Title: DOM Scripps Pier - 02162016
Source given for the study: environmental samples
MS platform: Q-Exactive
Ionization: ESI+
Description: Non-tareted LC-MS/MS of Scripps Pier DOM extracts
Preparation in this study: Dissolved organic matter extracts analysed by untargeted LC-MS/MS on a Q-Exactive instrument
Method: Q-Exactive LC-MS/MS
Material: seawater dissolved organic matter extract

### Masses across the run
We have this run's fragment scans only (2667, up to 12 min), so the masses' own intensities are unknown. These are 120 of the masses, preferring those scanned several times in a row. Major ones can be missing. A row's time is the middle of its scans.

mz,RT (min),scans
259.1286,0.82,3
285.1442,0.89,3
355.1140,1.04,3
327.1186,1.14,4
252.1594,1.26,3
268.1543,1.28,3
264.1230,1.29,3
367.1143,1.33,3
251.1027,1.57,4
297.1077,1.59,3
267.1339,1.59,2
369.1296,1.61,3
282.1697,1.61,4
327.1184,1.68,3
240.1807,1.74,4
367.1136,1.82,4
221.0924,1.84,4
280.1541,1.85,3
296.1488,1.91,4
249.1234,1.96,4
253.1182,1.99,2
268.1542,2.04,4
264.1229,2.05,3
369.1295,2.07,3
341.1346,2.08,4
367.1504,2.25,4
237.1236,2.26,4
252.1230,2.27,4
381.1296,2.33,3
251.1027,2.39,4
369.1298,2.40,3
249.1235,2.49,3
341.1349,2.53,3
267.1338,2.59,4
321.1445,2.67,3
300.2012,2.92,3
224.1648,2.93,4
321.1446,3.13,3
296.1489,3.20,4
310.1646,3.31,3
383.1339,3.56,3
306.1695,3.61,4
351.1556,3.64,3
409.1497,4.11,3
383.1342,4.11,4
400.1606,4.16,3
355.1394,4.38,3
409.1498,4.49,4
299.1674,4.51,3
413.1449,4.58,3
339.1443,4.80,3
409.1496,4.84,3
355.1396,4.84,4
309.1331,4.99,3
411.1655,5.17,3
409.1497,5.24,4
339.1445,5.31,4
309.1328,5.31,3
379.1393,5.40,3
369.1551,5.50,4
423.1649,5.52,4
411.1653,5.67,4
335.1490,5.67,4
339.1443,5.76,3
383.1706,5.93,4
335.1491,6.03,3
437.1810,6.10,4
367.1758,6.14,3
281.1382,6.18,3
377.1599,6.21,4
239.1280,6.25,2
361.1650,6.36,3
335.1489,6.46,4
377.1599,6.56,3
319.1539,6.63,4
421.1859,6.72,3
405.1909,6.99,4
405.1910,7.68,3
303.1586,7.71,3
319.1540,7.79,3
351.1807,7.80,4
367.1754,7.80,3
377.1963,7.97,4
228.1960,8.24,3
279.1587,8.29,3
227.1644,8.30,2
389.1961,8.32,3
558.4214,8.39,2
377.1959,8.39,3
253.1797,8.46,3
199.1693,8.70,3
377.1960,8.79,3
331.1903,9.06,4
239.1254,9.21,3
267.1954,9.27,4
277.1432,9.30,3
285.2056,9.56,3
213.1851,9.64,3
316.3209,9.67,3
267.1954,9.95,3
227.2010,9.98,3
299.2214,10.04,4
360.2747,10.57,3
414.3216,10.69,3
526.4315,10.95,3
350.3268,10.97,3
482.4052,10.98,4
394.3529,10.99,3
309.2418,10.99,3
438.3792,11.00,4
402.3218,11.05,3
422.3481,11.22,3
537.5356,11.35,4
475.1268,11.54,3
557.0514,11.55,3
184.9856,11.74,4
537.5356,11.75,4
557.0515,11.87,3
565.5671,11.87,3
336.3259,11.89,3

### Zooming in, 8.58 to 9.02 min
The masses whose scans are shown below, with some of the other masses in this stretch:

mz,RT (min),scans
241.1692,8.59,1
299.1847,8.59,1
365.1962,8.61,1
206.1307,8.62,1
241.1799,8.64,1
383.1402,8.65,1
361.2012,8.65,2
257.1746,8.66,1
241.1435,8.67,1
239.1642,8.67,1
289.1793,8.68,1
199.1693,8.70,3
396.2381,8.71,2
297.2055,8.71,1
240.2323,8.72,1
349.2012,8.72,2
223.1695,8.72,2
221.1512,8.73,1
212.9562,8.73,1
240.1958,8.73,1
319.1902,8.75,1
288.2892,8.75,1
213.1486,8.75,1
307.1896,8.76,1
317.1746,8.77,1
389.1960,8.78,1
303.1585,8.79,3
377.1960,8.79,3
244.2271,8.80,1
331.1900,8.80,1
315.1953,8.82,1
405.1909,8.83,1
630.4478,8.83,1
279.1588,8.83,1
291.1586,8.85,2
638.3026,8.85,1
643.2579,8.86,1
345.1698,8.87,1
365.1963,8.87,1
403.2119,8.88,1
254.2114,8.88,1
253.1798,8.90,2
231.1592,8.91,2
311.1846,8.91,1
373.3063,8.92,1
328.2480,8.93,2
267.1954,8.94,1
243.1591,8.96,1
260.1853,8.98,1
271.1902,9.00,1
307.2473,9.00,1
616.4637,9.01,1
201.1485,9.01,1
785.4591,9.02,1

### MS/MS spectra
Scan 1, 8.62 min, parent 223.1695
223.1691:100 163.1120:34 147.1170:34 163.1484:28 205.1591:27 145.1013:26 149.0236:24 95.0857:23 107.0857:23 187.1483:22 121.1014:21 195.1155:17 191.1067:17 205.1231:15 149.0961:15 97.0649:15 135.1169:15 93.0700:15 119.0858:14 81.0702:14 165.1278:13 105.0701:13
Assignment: Ion formula C14H23O2+; adduct and structure open.
Fragment ions: 223.1691 precursor | 205.1591 C14H21O+ | 187.1483 C14H19+ | 165.1278 C11H17O+ | 163.1484 C12H19+ | 163.1120 C11H15O+ | 149.0961 C10H13O+ | 147.1170 C11H15+ | 145.1013 C11H13+ | 135.1169 C10H15+ | 121.1014 C9H13+ | 119.0858 C9H11+ | 107.0857 C8H11+ | 105.0701 C8H9+ | 97.0649 C6H9O+ | 95.0857 C7H11+ | 93.0700 C7H9+ | 81.0702 C6H9+

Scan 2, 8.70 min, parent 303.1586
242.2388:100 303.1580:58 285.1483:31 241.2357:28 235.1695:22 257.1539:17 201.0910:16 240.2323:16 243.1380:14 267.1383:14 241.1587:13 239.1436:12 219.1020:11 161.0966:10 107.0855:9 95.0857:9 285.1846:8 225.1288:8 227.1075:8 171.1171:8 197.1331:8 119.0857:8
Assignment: Ion formula C18H23O4+; adduct and structure open.
Fragment ions: 303.1580 precursor | 285.1483 C18H21O3+ | 267.1383 C18H19O2+ | 257.1539 C17H21O2+ | 243.1380 C16H19O2+ | 241.1587 C17H21O+ | 239.1436 C17H19O+ | 227.1075 C15H15O2+ | 219.1020 C13H15O3+ | 201.0910 C13H13O2+ | 197.1331 C15H17+ | 171.1171 C13H15+ | 161.0966 C11H13O+ | 119.0857 C9H11+ | 107.0855 C8H11+ | 95.0857 C7H11+

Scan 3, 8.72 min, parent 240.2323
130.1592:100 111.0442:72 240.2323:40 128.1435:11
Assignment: Likely formula C15H29NO ([M+H]+, ion C15H30NO+). This scan alone may not settle the call.
Fragment ions: 240.2323 precursor | 130.1592 C8H20N+ | 128.1435 C8H18N+
Structure candidates for C15H29NO [M+H]+, most likely first: 2-[ethyl(2-ethylbutyl)amino]cycloheptan-1-one, CCC(CC)CN(CC)C1CCCCCC1=O 0.08 | 2-[2-(dibutylamino)ethyl]cyclopentan-1-one, CCCCN(CCCC)CCC1CCCC1=O 0.04 | not listed 0.88

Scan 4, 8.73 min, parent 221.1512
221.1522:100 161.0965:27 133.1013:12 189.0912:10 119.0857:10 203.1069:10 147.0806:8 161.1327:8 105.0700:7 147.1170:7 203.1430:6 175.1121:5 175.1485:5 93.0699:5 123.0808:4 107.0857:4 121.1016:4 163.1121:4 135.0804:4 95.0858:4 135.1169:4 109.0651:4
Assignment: Likely formula C12H22O2 ([M+Na]+, ion C12H22NaO2+).

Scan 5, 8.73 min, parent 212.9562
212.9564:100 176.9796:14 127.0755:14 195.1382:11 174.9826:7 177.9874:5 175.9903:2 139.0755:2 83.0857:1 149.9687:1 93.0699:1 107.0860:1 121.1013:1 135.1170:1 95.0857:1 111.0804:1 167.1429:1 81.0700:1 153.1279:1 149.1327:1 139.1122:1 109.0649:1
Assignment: Losses from the precursor: HCl to 176.9796. Formula: undetermined. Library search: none.

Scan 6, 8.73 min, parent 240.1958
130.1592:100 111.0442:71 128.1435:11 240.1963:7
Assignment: Likely formula C14H25NO2 ([M+H]+, ion C14H26NO2+).
Fragment ions: 240.1963 precursor | 130.1592 C8H20N+ | 128.1435 C8H18N+ | 111.0442 C6H7O2+
Structure candidates for C14H25NO2 [M+H]+, most likely first: [5-[(octylamino)methyl]furan-2-yl]methanol, CCCCCCCCNCc1ccc(CO)o1 0.45 | [5-[(dibutylamino)methyl]furan-2-yl]methanol, CCCCN(CCCC)Cc1ccc(CO)o1 0.24 | [5-[[bis(2-methylpropyl)amino]methyl]furan-2-yl]methanol, CC(C)CN(Cc1ccc(CO)o1)CC(C)C 0.04 | not listed 0.27

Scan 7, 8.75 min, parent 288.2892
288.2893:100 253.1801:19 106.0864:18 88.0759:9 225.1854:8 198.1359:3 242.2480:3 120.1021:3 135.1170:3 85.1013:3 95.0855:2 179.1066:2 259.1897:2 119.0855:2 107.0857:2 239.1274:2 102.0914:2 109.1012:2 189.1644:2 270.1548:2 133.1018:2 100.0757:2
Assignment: Best ion formula, uncertain: C17H38NO2+.
Fragment ions: 288.2893 precursor | 242.2480 C15H32NO+ | 135.1170 C10H15+ | 109.1012 C8H13+ | 107.0857 C8H11+ | 95.0855 C7H11+ | 85.1013 C6H13+

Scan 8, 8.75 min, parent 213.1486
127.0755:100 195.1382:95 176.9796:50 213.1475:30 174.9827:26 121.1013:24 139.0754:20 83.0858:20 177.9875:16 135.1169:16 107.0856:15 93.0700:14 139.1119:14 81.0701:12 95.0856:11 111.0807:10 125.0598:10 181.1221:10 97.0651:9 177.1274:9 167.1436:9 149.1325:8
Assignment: Likely formula C12H20O3 ([M+H]+, ion C12H21O3+).
Fragment ions: 213.1475 precursor | 195.1382 C12H19O2+ | 181.1221 C11H17O2+ | 177.1274 C12H17O+ | 167.1436 C11H19O+ | 149.1325 C11H17+ | 139.1119 C9H15O+ | 139.0754 C8H11O2+ | 135.1169 C10H15+ | 127.0755 C7H11O2+ | 125.0598 C7H9O2+ | 121.1013 C9H13+ | 111.0807 C7H11O+ | 107.0856 C8H11+ | 97.0651 C6H9O+ | 95.0856 C7H11+ | 93.0700 C7H9+ | 83.0858 C6H11+ | 81.0701 C6H9+

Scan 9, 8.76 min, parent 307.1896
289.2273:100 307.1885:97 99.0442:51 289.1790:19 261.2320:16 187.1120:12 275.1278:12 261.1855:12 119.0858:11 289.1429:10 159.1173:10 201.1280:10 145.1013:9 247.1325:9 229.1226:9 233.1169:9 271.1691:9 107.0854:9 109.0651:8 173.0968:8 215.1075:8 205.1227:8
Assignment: Losses from the precursor: H2O to 289.1790, CH2O2 to 261.1855. Fragments with one fitting formula: 159.1173 C12H15+, 145.1013 C11H13+, 119.0858 C9H11+, 109.0651 C7H9O+, 107.0854 C8H11+, 99.0442 C5H7O2+. Formula: undetermined. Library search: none.

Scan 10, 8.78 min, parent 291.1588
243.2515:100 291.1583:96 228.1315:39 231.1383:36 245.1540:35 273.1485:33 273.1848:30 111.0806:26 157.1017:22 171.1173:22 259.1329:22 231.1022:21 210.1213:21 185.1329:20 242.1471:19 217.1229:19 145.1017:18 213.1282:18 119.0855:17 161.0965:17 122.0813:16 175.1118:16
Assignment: Best ion formula, uncertain: C17H23O4+.
Fragment ions: 291.1583 precursor | 273.1485 C17H21O3+ | 259.1329 C16H19O3+ | 245.1540 C16H21O2+ | 231.1383 C15H19O2+ | 231.1022 C14H15O3+ | 217.1229 C14H17O2+ | 213.1282 C15H17O+ | 185.1329 C14H17+ | 175.1118 C12H15O+ | 171.1173 C13H15+ | 161.0965 C11H13O+ | 157.1017 C12H13+ | 145.1017 C11H13+ | 119.0855 C9H11+ | 111.0806 C7H11O+

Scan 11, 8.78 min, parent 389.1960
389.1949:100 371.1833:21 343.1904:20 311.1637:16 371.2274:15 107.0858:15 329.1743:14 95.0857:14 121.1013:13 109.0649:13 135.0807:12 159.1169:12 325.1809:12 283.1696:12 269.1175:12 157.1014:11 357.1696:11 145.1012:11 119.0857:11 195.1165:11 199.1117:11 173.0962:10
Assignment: Likely formula C22H28O6 ([M+H]+, ion C22H29O6+).
Fragment ions: 389.1949 precursor | 357.1696 C21H25O5+ | 343.1904 C21H27O4+ | 329.1743 C20H25O4+ | 325.1809 C21H25O3+ | 311.1637 C20H23O3+ | 283.1696 C19H23O2+ | 269.1175 C17H17O3+ | 199.1117 C14H15O+ | 195.1165 C15H15+ | 173.0962 C12H13O+ | 159.1169 C12H15+ | 157.1014 C12H13+ | 145.1012 C11H13+ | 135.0807 C9H11O+ | 121.1013 C9H13+ | 119.0857 C9H11+ | 109.0649 C7H9O+ | 107.0858 C8H11+ | 95.0857 C7H11+
Structure candidates for C22H28O6 [M+H]+, most likely first: Quassin, COC1=CC(C)C2CC3OC(=O)CC4C(C)=C(OC)C(=O)C(C2(C)C1=O)C34C 0.45 | COC1=CC(C)C2CC3OC(=O)C=C4C(C)C5OCOC5C(C43C)C2(C)C1=O 0.08 | COC(=O)C1CC(C)C(=O)C2C1(C)CCC1C(=O)OC(c3ccoc3)CC12C 0.04 | COC1(C)C2(C(C)C)OC2C2OC23C2(C)CCC4=C(COC4=O)C2CC2OC213 0.04 | not listed 0.39

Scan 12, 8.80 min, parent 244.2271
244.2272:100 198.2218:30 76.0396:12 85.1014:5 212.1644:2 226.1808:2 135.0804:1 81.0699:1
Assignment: [M+H]+ of C14H29NO2; a weak lead is 2-(dodecylamino)acetic acid, CCCCCCCCCCCCNCC(=O)O or something close to it.
Fragment ions: 244.2272 precursor | 198.2218 C13H28N+ | 85.1014 C6H13+ | 76.0396 C2H6NO2+

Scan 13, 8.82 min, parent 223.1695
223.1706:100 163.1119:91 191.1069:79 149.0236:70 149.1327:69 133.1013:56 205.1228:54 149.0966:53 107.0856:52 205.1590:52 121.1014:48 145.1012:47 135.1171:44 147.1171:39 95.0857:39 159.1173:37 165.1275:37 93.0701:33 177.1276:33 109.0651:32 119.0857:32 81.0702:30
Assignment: Likely formula C14H22O2 ([M+H]+, ion C14H23O2+).
Fragment ions: 223.1706 precursor | 205.1590 C14H21O+ | 177.1276 C12H17O+ | 165.1275 C11H17O+ | 163.1119 C11H15O+ | 159.1173 C12H15+ | 149.1327 C11H17+ | 149.0966 C10H13O+ | 147.1171 C11H15+ | 145.1012 C11H13+ | 135.1171 C10H15+ | 133.1013 C10H13+ | 121.1014 C9H13+ | 119.0857 C9H11+ | 109.0651 C7H9O+ | 107.0856 C8H11+ | 95.0857 C7H11+ | 93.0701 C7H9+ | 81.0702 C6H9+

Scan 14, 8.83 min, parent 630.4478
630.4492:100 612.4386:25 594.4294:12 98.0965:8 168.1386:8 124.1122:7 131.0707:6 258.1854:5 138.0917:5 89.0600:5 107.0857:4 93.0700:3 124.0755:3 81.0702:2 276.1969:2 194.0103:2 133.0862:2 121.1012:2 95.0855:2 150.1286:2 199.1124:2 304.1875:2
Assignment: Likely formula C36H59N3O6 ([M+H]+, ion C36H60N3O6+).
Fragment ions: 630.4492 precursor | 612.4386 C36H58N3O5+ | 594.4294 C36H56N3O4+ | 304.1875 C13H26N3O5+ | 276.1969 C17H26NO2+ | 258.1854 C17H24NO+ | 199.1124 C14H15O+ | 168.1386 C10H18NO+ | 150.1286 C10H16N+ | 138.0917 C8H12NO+ | 131.0707 C6H11O3+ | 124.1122 C8H14N+ | 124.0755 C7H10NO+ | 121.1012 C9H13+ | 107.0857 C8H11+ | 98.0965 C6H12N+ | 95.0855 C7H11+ | 93.0700 C7H9+ | 81.0702 C6H9+

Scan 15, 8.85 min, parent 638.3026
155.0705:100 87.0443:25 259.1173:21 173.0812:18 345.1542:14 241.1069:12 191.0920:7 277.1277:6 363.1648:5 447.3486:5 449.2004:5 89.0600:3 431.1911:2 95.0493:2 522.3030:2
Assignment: Likely CC(O)CC(=O)OC(C)CC(=O)OC(C)CC(=O)OC(C)CC(=O)OC(C)CC(=O)OC(C)CC(=O)OC(C)CC(=O)O (C28H44O15, [M+NH4]+). Likely class: Carboxylic acids and derivatives.
Fragment ions: 363.1648 C16H27O9+ | 345.1542 C16H25O8+ | 277.1277 C12H21O7+ | 259.1173 C12H19O6+ | 241.1069 C12H17O5+ | 191.0920 C8H15O5+ | 173.0812 C8H13O4+ | 155.0705 C8H11O3+ | 87.0443 C4H7O2+
Structure candidates for C28H44O15 [M+NH4]+, most likely first: CC(O)CC(=O)OC(C)CC(=O)OC(C)CC(=O)OC(C)CC(=O)OC(C)CC(=O)OC(C)CC(=O)OC(C)CC(=O)O 0.74 | not listed 0.26

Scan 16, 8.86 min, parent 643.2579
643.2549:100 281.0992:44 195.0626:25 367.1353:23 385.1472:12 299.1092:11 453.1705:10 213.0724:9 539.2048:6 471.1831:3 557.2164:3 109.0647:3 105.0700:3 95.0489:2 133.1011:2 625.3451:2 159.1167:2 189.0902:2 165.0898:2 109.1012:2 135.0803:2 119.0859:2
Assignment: Elutes with scan 15, and the two masses fit one molecule, C28H44O15, as [M+NH4]+ there and [M+Na]+ here. Likely CC(O)CC(=O)OC(C)CC(=O)OC(C)CC(=O)OC(C)CC(=O)OC(C)CC(=O)OC(C)CC(=O)OC(C)CC(=O)O (C28H44O15, [M+Na]+). Likely class: Carboxylic acids and derivatives.
Fragment ions: 643.2549 precursor | 471.1831 C20H32NaO11+ | 385.1472 C16H26NaO9+ | 281.0992 C12H18NaO6+ | 195.0626 C8H12NaO4+ | 165.0898 C8H14NaO2+ | 159.1167 C12H15+ | 135.0803 C9H11O+ | 133.1011 C10H13+ | 119.0859 C9H11+ | 109.1012 C8H13+ | 109.0647 C7H9O+ | 105.0700 C8H9+ | 95.0489 C6H7O+
Structure candidates for C28H44O15 [M+Na]+, most likely first: CC(O)CC(=O)OC(C)CC(=O)OC(C)CC(=O)OC(C)CC(=O)OC(C)CC(=O)OC(C)CC(=O)OC(C)CC(=O)O 0.78 | not listed 0.22

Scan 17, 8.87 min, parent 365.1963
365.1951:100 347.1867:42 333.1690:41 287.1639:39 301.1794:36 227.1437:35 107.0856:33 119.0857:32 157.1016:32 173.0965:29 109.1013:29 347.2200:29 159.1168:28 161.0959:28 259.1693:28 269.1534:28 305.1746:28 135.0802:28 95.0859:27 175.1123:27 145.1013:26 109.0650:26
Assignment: Likely formula C20H28O6 ([M+H]+, ion C20H29O6+).
Fragment ions: 365.1951 precursor | 347.1867 C20H27O5+ | 333.1690 C19H25O5+ | 305.1746 C18H25O4+ | 301.1794 C19H25O3+ | 287.1639 C18H23O3+ | 269.1534 C18H21O2+ | 259.1693 C17H23O2+ | 227.1437 C16H19O+ | 175.1123 C12H15O+ | 173.0965 C12H13O+ | 161.0959 C11H13O+ | 159.1168 C12H15+ | 157.1016 C12H13+ | 145.1013 C11H13+ | 135.0802 C9H11O+ | 119.0857 C9H11+ | 109.1013 C8H13+ | 109.0650 C7H9O+ | 107.0856 C8H11+ | 95.0859 C7H11+

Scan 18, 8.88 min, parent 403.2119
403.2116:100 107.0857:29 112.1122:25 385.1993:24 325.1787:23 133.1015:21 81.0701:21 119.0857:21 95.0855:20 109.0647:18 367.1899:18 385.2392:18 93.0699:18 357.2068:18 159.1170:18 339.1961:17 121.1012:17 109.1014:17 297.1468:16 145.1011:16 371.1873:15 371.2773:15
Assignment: Ion formula C23H31O6+; adduct and structure open.
Fragment ions: 403.2116 precursor | 367.1899 C23H27O4+ | 357.2068 C22H29O4+ | 339.1961 C22H27O3+ | 159.1170 C12H15+ | 145.1011 C11H13+ | 133.1015 C10H13+ | 121.1012 C9H13+ | 119.0857 C9H11+ | 109.1014 C8H13+ | 109.0647 C7H9O+ | 107.0857 C8H11+ | 95.0855 C7H11+ | 93.0699 C7H9+ | 81.0701 C6H9+

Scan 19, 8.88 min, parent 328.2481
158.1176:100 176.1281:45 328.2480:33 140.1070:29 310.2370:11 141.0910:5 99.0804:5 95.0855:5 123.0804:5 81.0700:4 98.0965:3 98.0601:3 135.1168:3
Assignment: C18H33NO4, [M+H]+, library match (level 2). SMILES CC(C)CC1NC(=O)CCCCCCCC(C)OC(=O)CC1O.
Fragment ions: 328.2480 precursor | 310.2370 C18H32NO3+ | 176.1281 C8H18NO3+ | 158.1176 C8H16NO2+ | 140.1070 C8H14NO+ | 135.1168 C10H15+ | 123.0804 C8H11O+

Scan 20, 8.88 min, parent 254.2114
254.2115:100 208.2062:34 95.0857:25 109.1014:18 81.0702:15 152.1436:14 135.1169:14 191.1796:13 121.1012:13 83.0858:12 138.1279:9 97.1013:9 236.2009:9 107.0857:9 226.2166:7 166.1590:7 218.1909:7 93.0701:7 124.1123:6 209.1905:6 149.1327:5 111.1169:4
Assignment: Ion formula C15H28NO2+; adduct and structure open.
Fragment ions: 254.2115 precursor | 236.2009 C15H26NO+ | 226.2166 C14H28NO+ | 218.1909 C15H24N+ | 209.1905 C14H25O+ | 208.2062 C14H26N+ | 191.1796 C14H23+ | 166.1590 C11H20N+ | 152.1436 C10H18N+ | 149.1327 C11H17+ | 138.1279 C9H16N+ | 135.1169 C10H15+ | 124.1123 C8H14N+ | 121.1012 C9H13+ | 111.1169 C8H15+ | 109.1014 C8H13+ | 107.0857 C8H11+ | 97.1013 C7H13+ | 95.0857 C7H11+ | 93.0701 C7H9+ | 83.0858 C6H11+ | 81.0702 C6H9+

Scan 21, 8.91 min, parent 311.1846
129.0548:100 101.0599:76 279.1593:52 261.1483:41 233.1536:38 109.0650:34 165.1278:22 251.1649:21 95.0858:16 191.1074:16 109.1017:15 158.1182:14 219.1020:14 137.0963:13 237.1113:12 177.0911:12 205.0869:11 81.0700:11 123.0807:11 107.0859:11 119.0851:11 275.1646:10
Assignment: Likely formula C17H26O5 ([M+H]+, ion C17H27O5+).
Fragment ions: 279.1593 C16H23O4+ | 275.1646 C17H23O3+ | 261.1483 C16H21O3+ | 251.1649 C15H23O3+ | 233.1536 C15H21O2+ | 191.1074 C12H15O2+ | 177.0911 C11H13O2+ | 165.1278 C11H17O+ | 137.0963 C9H13O+ | 129.0548 C6H9O3+ | 123.0807 C8H11O+ | 119.0851 C9H11+ | 109.1017 C8H13+ | 109.0650 C7H9O+ | 107.0859 C8H11+ | 101.0599 C5H9O2+ | 95.0858 C7H11+ | 81.0700 C6H9+

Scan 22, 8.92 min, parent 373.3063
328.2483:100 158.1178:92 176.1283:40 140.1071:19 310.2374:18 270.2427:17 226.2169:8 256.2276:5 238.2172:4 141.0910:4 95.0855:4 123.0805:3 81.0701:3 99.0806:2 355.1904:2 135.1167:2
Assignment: Best ion formula, uncertain: C20H41N2O4+.
Fragment ions: 328.2483 C18H34NO4+ | 310.2374 C18H32NO3+ | 270.2427 C16H32NO2+ | 256.2276 C15H30NO2+ | 238.2172 C15H28NO+ | 226.2169 C14H28NO+ | 176.1283 C8H18NO3+ | 158.1178 C8H16NO2+ | 140.1071 C8H14NO+

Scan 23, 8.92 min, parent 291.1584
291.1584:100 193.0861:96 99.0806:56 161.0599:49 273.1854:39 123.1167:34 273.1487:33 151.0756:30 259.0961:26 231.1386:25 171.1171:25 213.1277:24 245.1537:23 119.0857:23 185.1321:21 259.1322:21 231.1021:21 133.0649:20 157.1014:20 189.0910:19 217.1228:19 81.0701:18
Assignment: Ion formula C17H23O4+; adduct and structure open.
Fragment ions: 291.1584 precursor | 273.1487 C17H21O3+ | 245.1537 C16H21O2+ | 231.1386 C15H19O2+ | 231.1021 C14H15O3+ | 217.1228 C14H17O2+ | 213.1277 C15H17O+ | 193.0861 C11H13O3+ | 189.0910 C12H13O2+ | 185.1321 C14H17+ | 171.1171 C13H15+ | 161.0599 C10H9O2+ | 157.1014 C12H13+ | 151.0756 C9H11O2+ | 133.0649 C9H9O+ | 123.1167 C9H15+ | 119.0857 C9H11+ | 99.0806 C6H11O+ | 81.0701 C6H9+

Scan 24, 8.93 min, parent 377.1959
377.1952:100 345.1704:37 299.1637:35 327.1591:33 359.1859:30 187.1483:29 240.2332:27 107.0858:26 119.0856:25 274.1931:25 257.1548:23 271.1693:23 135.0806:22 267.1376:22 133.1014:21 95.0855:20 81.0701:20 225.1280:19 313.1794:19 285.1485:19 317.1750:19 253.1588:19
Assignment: Ion formula C21H29O6+; adduct and structure open. Likely class: Prenol lipids.
Fragment ions: 377.1952 precursor | 359.1859 C21H27O5+ | 345.1704 C20H25O5+ | 327.1591 C20H23O4+ | 317.1750 C19H25O4+ | 313.1794 C20H25O3+ | 299.1637 C19H23O3+ | 285.1485 C18H21O3+ | 274.1931 C18H26O2+• | 271.1693 C18H23O2+ | 267.1376 C18H19O2+ | 257.1548 C17H21O2+ | 253.1588 C18H21O+ | 225.1280 C16H17O+ | 187.1483 C14H19+ | 135.0806 C9H11O+ | 133.1014 C10H13+ | 119.0856 C9H11+ | 107.0858 C8H11+ | 95.0855 C7H11+ | 81.0701 C6H9+

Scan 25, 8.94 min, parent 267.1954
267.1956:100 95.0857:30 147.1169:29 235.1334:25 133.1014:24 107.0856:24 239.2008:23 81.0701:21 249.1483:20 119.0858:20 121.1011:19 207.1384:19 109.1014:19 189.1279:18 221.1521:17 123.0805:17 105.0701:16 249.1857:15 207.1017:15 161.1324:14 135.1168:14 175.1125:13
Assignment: Ion formula C16H27O3+; adduct and structure open.
Fragment ions: 267.1956 precursor | 249.1857 C16H25O2+ | 239.2008 C15H27O2+ | 207.1384 C13H19O2+ | 189.1279 C13H17O+ | 161.1324 C12H17+ | 147.1169 C11H15+ | 135.1168 C10H15+ | 133.1014 C10H13+ | 123.0805 C8H11O+ | 121.1011 C9H13+ | 119.0858 C9H11+ | 109.1014 C8H13+ | 107.0856 C8H11+ | 105.0701 C8H9+ | 95.0857 C7H11+ | 81.0701 C6H9+

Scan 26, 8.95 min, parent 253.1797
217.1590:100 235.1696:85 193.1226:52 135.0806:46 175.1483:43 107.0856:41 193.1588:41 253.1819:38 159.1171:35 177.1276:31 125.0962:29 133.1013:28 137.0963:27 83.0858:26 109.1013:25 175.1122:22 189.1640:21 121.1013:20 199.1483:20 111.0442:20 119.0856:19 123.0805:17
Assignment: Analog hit: 5-hydroxyculmorin | CC1(C)C(O)CCC2(C)C3C(O)CC2(C)C(O)C31 | [M+H-H2O]+ | delta +15.9949 | +O. That gives C15H25O3+. Probably an extra oxygen (hydroxylated or oxidized form); the site is not known. The scaffold is a hypothesis.
Fragment ions: 253.1819 precursor | 235.1696 C15H23O2+ | 217.1590 C15H21O+ | 193.1588 C13H21O+ | 193.1226 C12H17O2+ | 177.1276 C12H17O+ | 175.1483 C13H19+ | 175.1122 C12H15O+ | 159.1171 C12H15+ | 137.0963 C9H13O+ | 135.0806 C9H11O+ | 133.1013 C10H13+ | 125.0962 C8H13O+ | 123.0805 C8H11O+ | 121.1013 C9H13+ | 119.0856 C9H11+ | 111.0442 C6H7O2+ | 109.1013 C8H13+ | 107.0856 C8H11+ | 83.0858 C6H11+

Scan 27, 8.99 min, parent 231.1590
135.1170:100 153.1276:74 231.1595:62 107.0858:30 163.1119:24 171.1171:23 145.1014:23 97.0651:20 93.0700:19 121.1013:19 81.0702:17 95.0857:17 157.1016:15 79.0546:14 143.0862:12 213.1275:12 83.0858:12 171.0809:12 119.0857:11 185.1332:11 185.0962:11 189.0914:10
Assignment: [M+H]+ of C12H22O4; a weak lead is 11-methoxy-11-oxoundecanoic acid, COC(=O)CCCCCCCCCC(=O)O or something close to it.
Fragment ions: 231.1595 precursor | 163.1119 C11H15O+ | 153.1276 C10H17O+ | 145.1014 C11H13+ | 143.0862 C11H11+ | 135.1170 C10H15+ | 121.1013 C9H13+ | 119.0857 C9H11+ | 107.0858 C8H11+ | 97.0651 C6H9O+ | 95.0857 C7H11+ | 93.0700 C7H9+ | 83.0858 C6H11+ | 81.0702 C6H9+ | 79.0546 C6H7+
Structure candidates for C12H22O4 [M+H]+, most likely first: 11-methoxy-11-oxoundecanoic acid, COC(=O)CCCCCCCCCC(=O)O 0.17 | Dodecanedioic acid, O=C(O)CCCCCCCCCCC(=O)O 0.13 | not listed 0.70

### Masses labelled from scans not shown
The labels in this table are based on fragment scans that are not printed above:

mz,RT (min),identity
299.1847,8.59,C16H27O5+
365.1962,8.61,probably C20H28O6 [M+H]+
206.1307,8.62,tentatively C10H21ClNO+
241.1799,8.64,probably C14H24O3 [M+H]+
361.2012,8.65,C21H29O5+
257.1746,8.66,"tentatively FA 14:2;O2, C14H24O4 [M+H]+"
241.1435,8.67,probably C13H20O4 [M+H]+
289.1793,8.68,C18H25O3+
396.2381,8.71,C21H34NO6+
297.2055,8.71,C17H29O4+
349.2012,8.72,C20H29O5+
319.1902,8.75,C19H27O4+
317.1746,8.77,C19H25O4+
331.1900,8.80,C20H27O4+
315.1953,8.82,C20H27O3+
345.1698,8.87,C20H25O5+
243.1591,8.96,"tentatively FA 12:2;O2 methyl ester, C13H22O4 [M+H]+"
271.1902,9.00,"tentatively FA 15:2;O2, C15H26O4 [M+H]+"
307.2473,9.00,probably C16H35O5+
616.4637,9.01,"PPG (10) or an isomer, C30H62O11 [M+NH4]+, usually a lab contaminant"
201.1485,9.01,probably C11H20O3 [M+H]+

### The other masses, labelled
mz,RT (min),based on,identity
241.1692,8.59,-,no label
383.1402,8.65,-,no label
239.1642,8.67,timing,probably [M+H-H2O]+ of the molecule that gives 257.1746 (tentatively FA 14:2;O2)
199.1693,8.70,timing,probably [M+H]+ of the molecule that gives 221.1512 (C12H22O2)
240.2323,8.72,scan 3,probably C15H29NO [M+H]+
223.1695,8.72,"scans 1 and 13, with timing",probably [M+H-H2O]+ of the molecule that gives 241.1799 (C14H24O3)
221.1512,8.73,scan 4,probably C12H22O2 [M+Na]+
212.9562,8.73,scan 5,no label
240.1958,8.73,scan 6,probably C14H25NO2 [M+H]+
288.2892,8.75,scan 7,tentatively C17H38NO2+
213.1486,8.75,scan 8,probably C12H20O3 [M+H]+
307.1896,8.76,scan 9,no label
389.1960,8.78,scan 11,probably C22H28O6 [M+H]+
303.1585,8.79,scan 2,C18H23O4+
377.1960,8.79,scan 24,C21H29O6+
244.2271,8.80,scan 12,"tentatively 2-(dodecylamino)acetic acid or an isomer, C14H29NO2 [M+H]+, usually a lab contaminant"
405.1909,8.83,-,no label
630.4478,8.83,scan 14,probably C36H59N3O6 [M+H]+
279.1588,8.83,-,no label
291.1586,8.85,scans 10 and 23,tentatively C17H23O4+
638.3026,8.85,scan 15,"likely CC(O)CC(=O)OC(C)CC(=O)OC(C)CC(=O)OC(C)CC(=O)OC(C)CC(=O)OC(C)CC(=O)OC(C)CC(=O)O, C28H44O15 [M+NH4]+, usually a lab contaminant"
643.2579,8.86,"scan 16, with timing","probably [M+Na]+ of the molecule that gives 638.3026 (C28H44O15), usually a lab contaminant"
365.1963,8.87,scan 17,probably C20H28O6 [M+H]+
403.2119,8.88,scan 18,C23H31O6+
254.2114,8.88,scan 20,C15H28NO2+
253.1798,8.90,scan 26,C15H25O3+
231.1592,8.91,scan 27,"tentatively 11-methoxy-11-oxoundecanoic acid or an isomer, C12H22O4 [M+H]+"
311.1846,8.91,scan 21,probably C17H26O5 [M+H]+
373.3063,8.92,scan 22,tentatively C20H41N2O4+
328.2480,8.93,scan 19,"putatively CC(C)CC1NC(=O)CCCCCCCC(C)OC(=O)CC1O, C18H33NO4 [M+H]+"
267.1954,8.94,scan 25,C16H27O3+
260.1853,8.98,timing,probably [M+NH4]+ of the molecule that gives 243.1591 (tentatively FA 12:2;O2 methyl ester)
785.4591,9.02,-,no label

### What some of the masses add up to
- At 8.64 min, 2 masses probably come from one molecule, C14H24O3: 241.1799 [M+H]+ and 223.1695 [M+H-H2O]+.
- At 8.66 min, 2 masses probably come from one molecule, tentatively FA 14:2;O2 (C14H24O4): 257.1746 [M+H]+ and 239.1642 [M+H-H2O]+.
- At 8.73 min, 2 masses probably come from one molecule, C12H22O2: 221.1512 [M+Na]+ and 199.1693 [M+H]+.
- At 8.85 min, 2 masses probably come from one molecule, likely CC(O)CC(=O)OC(C)CC(=O)OC(C)CC(=O)OC(C)CC(=O)OC(C)CC(=O)OC(C)CC(=O)OC(C)CC(=O)O (C28H44O15), usually a lab contaminant: 638.3026 [M+NH4]+ and 643.2579 [M+Na]+.
- At 8.96 min, 2 masses probably come from one molecule, tentatively FA 12:2;O2 methyl ester (C13H22O4): 243.1591 [M+H]+ and 260.1853 [M+NH4]+.